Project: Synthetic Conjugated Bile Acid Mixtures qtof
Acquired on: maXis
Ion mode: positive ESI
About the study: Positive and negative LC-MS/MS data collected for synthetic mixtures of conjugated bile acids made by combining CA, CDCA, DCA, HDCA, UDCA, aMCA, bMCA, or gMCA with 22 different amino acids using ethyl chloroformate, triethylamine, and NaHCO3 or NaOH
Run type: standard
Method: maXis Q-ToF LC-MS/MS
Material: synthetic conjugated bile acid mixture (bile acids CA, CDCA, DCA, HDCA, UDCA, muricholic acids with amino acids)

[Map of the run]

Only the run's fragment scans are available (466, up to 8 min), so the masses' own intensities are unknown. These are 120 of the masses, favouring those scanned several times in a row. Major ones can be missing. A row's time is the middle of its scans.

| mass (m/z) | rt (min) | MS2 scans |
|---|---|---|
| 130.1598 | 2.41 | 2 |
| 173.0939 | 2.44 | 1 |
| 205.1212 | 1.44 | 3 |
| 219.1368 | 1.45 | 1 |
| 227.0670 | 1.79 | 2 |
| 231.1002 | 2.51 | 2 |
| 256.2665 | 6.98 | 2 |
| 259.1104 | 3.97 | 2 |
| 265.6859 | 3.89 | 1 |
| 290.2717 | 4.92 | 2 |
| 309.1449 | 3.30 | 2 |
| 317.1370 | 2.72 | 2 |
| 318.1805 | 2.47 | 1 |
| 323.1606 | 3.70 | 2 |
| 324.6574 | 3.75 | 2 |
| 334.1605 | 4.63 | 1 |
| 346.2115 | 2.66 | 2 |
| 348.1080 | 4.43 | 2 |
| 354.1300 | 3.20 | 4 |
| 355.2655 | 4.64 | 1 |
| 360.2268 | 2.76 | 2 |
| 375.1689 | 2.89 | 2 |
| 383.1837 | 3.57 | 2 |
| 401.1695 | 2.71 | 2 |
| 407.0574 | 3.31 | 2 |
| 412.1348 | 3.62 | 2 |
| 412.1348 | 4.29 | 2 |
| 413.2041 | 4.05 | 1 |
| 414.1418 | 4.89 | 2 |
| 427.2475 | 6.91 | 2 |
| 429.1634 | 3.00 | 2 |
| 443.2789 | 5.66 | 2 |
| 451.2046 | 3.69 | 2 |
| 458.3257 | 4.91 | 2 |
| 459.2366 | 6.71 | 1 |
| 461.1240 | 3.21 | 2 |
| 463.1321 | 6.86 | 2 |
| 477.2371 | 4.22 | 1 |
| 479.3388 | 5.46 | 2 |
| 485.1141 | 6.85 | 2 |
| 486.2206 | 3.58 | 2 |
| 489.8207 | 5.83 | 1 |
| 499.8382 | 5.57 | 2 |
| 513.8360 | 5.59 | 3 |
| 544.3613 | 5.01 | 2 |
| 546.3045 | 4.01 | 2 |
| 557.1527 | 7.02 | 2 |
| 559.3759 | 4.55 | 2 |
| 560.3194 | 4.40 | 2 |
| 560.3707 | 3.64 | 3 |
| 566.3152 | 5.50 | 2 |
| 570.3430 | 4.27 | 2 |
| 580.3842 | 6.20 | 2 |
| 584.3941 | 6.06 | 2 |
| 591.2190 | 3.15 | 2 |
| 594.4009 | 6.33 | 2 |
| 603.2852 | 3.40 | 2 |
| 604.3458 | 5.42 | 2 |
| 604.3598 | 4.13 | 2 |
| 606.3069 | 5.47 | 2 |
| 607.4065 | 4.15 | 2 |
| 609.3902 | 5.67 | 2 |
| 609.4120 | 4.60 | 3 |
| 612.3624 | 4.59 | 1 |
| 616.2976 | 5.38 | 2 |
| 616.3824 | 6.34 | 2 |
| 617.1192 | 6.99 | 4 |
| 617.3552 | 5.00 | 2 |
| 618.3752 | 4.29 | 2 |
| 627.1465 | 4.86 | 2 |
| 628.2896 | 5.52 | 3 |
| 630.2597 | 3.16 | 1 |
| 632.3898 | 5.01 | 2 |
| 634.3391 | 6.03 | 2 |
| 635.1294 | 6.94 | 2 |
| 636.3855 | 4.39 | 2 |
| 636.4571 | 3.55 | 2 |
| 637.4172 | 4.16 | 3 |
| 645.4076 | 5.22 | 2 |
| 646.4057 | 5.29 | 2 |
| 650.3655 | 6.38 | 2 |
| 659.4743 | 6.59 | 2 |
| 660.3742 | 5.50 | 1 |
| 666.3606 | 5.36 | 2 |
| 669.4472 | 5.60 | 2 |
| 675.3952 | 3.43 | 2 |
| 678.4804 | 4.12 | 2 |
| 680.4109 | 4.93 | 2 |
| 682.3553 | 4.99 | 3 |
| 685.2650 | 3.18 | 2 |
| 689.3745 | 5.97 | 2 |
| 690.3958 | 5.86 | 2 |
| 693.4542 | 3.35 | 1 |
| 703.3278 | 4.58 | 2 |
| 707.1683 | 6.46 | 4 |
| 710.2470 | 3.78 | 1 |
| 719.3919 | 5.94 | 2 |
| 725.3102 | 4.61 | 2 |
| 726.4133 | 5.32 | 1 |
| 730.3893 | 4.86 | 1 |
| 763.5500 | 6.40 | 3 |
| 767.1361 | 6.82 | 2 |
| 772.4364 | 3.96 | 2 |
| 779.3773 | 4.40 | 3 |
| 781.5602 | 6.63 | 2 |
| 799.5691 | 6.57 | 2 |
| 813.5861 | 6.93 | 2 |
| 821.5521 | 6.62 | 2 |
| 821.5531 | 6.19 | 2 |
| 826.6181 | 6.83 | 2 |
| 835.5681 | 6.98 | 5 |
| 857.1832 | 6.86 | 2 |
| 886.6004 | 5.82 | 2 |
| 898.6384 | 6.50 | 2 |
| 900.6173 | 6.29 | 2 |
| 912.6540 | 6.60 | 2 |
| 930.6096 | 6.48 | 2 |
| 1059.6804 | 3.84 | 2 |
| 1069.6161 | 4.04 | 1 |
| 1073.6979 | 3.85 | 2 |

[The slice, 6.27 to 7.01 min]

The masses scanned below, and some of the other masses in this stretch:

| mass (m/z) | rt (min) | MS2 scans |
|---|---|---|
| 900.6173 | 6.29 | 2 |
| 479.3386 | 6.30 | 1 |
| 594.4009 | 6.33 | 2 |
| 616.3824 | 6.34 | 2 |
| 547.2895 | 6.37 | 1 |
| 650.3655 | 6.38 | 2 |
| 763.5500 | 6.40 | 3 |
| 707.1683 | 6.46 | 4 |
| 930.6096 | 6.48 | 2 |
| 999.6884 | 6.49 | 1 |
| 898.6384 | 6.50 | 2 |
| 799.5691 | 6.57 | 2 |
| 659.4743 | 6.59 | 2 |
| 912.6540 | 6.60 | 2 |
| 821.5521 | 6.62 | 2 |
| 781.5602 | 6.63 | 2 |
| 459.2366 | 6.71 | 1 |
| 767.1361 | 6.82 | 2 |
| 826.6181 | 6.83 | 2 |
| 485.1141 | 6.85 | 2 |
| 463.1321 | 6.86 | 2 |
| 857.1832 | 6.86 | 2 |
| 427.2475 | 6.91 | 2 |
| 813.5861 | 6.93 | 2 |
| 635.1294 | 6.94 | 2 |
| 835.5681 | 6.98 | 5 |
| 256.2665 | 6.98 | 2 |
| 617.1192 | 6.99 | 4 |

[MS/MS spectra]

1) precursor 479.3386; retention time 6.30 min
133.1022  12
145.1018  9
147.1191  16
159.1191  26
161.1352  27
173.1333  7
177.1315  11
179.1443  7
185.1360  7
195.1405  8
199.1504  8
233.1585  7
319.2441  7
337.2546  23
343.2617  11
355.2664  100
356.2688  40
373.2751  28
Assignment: Ion formula C28H47O6+; adduct and structure open.

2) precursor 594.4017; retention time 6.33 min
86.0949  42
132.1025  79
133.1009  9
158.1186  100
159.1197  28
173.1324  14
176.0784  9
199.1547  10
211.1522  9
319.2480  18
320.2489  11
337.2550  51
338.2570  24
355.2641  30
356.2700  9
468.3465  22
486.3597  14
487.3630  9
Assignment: Unassigned.

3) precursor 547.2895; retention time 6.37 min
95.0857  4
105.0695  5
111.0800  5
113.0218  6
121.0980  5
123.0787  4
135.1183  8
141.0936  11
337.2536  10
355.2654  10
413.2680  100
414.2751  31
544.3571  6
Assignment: Candidate ion formulas, none certain: C28H44NaO9+ 0.12. By mass alone: 135.1183 C10H15+.

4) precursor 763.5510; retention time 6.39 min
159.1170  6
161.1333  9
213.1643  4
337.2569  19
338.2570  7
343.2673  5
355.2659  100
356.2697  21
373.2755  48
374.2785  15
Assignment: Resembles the [M+H]+ spectrum of *OC1CCC2(C)C(C1)CC(O)C1C2CC(O)C2(C)C(C(C)CCC(=O)O)CCC12 with * = one 20:5 acyl chain (m/z 693.5089); the precursor differs by +C4H6O. So [M+H]+ of C48H74O7. The formula is firmer than the structure.
Peak formulas, by exact mass: 373.2755: C24H37O3+ | 355.2659: C24H35O2+ | 337.2569: C24H33O+ | 213.1643: C16H21+ | 161.1333: C12H17+ | 159.1170: C12H15+

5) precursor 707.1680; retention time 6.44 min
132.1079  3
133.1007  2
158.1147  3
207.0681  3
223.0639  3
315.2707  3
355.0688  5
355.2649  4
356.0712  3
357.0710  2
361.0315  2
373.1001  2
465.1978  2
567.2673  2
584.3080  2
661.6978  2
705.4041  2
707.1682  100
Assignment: Unknown.

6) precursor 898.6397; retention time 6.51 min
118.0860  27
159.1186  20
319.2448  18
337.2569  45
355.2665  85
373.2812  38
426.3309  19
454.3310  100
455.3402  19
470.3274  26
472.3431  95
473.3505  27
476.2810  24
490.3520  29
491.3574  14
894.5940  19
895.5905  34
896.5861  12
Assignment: By mass alone: 118.0860 C5H12NO2+.

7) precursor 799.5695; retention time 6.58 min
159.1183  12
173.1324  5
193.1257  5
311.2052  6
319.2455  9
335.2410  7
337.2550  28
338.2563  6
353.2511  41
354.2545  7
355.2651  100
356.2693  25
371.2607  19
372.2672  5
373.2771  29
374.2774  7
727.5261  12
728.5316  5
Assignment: C48H79O9+; most likely C48H78O9 as [M+H]+. No structure assigned. Another ion of the same compound would help confirm this.
Peak formulas, by exact mass: 727.5261: C44H71O8+ (C4H8O lost) | 373.2771: C24H37O3+ | 371.2607: C24H35O3+ | 355.2651: C24H35O2+ | 353.2511: C24H33O2+ | 337.2550: C24H33O+ | 335.2410: C24H31O+ | 319.2455: C24H31+ | 193.1257: C12H17O2+ | 173.1324: C13H17+ | 159.1183: C12H15+

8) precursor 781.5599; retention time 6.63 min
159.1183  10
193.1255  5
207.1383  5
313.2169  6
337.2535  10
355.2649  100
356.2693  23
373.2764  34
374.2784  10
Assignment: Elutes with scan 7, and the two masses fit one molecule, C48H78O9, as [M+H]+ there and [M+H-H2O]+ here. That would make the ion C48H77O8+.
Peak formulas, by exact mass: 373.2764: C24H37O3+ | 355.2649: C24H35O2+ | 337.2535: C24H33O+ | 313.2169: C21H29O2+ | 207.1383: C13H19O2+ | 193.1255: C12H17O2+ | 159.1183: C12H15+

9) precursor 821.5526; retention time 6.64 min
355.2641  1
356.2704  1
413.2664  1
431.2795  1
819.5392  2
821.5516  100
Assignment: Elutes with scan 7, and together they fit one molecule, C48H78O9, as [M+H]+ there and [M+Na]+ here. So this ion is probably C48H78NaO9+.
Peak formulas, by exact mass: 821.5516: C48H78NaO9+ precursor | 413.2664: C24H38NaO4+

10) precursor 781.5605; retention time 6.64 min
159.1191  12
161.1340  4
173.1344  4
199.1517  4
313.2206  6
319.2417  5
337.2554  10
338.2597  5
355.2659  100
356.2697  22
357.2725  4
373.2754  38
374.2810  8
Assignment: Comes out with scan 7, and together they fit one molecule, C48H78O9, as [M+H]+ there and [M+H-H2O]+ here. That would make the ion C48H77O8+.
Peak formulas, by exact mass: 373.2754: C24H37O3+ | 355.2659: C24H35O2+ | 337.2554: C24H33O+ | 319.2417: C24H31+ | 313.2206: C21H29O2+ | 199.1517: C15H19+ | 173.1344: C13H17+ | 161.1340: C12H17+ | 159.1191: C12H15+

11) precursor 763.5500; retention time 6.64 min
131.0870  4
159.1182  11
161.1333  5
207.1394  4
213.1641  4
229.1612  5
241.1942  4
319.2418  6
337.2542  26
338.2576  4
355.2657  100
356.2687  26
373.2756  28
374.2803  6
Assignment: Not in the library, but it fragments like *OC1CCC2(C)C(C1)CC(O)C1C2CC(O)C2(C)C(C(C)CCC(=O)O)CCC12 with * = one 22:5 acyl chain offset by +42.0106 = +C2H2O. So [M+H]+ of C48H74O7. Treat the relationship as a lead only.
Peak formulas, by exact mass: 373.2756: C24H37O3+ | 355.2657: C24H35O2+ | 337.2542: C24H33O+ | 319.2418: C24H31+ | 241.1942: C18H25+ | 229.1612: C16H21O+ | 213.1641: C16H21+ | 207.1394: C13H19O2+ | 161.1333: C12H17+ | 159.1182: C12H15+

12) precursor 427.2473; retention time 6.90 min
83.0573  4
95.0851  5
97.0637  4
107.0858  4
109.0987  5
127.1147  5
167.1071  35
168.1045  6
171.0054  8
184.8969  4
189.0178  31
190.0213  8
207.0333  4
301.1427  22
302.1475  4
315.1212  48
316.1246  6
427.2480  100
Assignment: C24H36NaO5+; most likely C24H36O5 as [M+Na]+. No structure assigned. Likely class: Benzene and substituted derivatives.
Candidates for C24H36O5 [M+Na]+, with the chance of each: CCCCC(CC)COC(=O)c1ccccc1C(=O)OCC(CC)CCC(C)=O (in silico) 8% | 2-O-octanoyl 1-O-octyl benzene-1,2-dicarboxylate, CCCCCCCCOC(=O)c1ccccc1C(=O)OC(=O)CCCCCCC 5% | other 87%
Peak formulas, by exact mass: 427.2480: C24H36NaO5+ precursor | 315.1212: C16H20NaO5+

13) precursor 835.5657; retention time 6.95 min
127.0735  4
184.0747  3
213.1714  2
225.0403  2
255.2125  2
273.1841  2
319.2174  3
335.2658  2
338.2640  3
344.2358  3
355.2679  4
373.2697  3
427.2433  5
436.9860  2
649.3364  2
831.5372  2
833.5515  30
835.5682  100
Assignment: Best ion formula, uncertain: C49H80NaO9+. Another ion of the same compound would help confirm this.

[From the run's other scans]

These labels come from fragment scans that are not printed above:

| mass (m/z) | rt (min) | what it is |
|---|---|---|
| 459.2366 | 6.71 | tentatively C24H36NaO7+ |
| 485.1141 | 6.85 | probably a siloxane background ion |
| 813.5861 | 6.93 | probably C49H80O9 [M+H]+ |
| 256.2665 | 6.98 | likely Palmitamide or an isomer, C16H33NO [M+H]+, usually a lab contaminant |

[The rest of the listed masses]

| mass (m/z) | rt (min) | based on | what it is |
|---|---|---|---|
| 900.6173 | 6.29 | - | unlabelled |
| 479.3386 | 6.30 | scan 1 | probably C28H47O6+ |
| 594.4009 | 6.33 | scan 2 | unlabelled |
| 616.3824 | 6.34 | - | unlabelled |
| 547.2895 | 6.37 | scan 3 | unlabelled |
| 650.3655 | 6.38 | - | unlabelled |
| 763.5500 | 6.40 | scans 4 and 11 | probably C48H74O7 [M+H]+ |
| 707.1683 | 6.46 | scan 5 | unlabelled |
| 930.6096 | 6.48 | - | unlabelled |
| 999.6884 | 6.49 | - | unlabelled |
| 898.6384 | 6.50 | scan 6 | unlabelled |
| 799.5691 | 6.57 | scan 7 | probably C48H78O9 [M+H]+ |
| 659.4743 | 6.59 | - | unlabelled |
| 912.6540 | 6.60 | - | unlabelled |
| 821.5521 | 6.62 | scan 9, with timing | probably [M+Na]+ of the molecule that gives 799.5691 (C48H78O9) |
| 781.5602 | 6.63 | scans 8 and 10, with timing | probably [M+H-H2O]+ of the molecule that gives 799.5691 (C48H78O9) |
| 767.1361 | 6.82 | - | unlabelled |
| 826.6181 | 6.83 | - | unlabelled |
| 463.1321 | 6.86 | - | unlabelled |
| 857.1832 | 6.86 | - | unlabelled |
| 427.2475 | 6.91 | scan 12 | probably C24H36O5 [M+Na]+ |
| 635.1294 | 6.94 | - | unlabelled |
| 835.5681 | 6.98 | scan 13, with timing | probably [M+Na]+ of the molecule that gives 813.5861 (C49H80O9) |
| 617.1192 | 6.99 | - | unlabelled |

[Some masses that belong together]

- At 6.57 min, 3 masses probably come from one molecule, C48H78O9: 799.5691 [M+H]+, 821.5521 [M+Na]+ and 781.5602 [M+H-H2O]+.
- At 6.93 min, 2 masses probably come from one molecule, C49H80O9: 813.5861 [M+H]+ and 835.5681 [M+Na]+.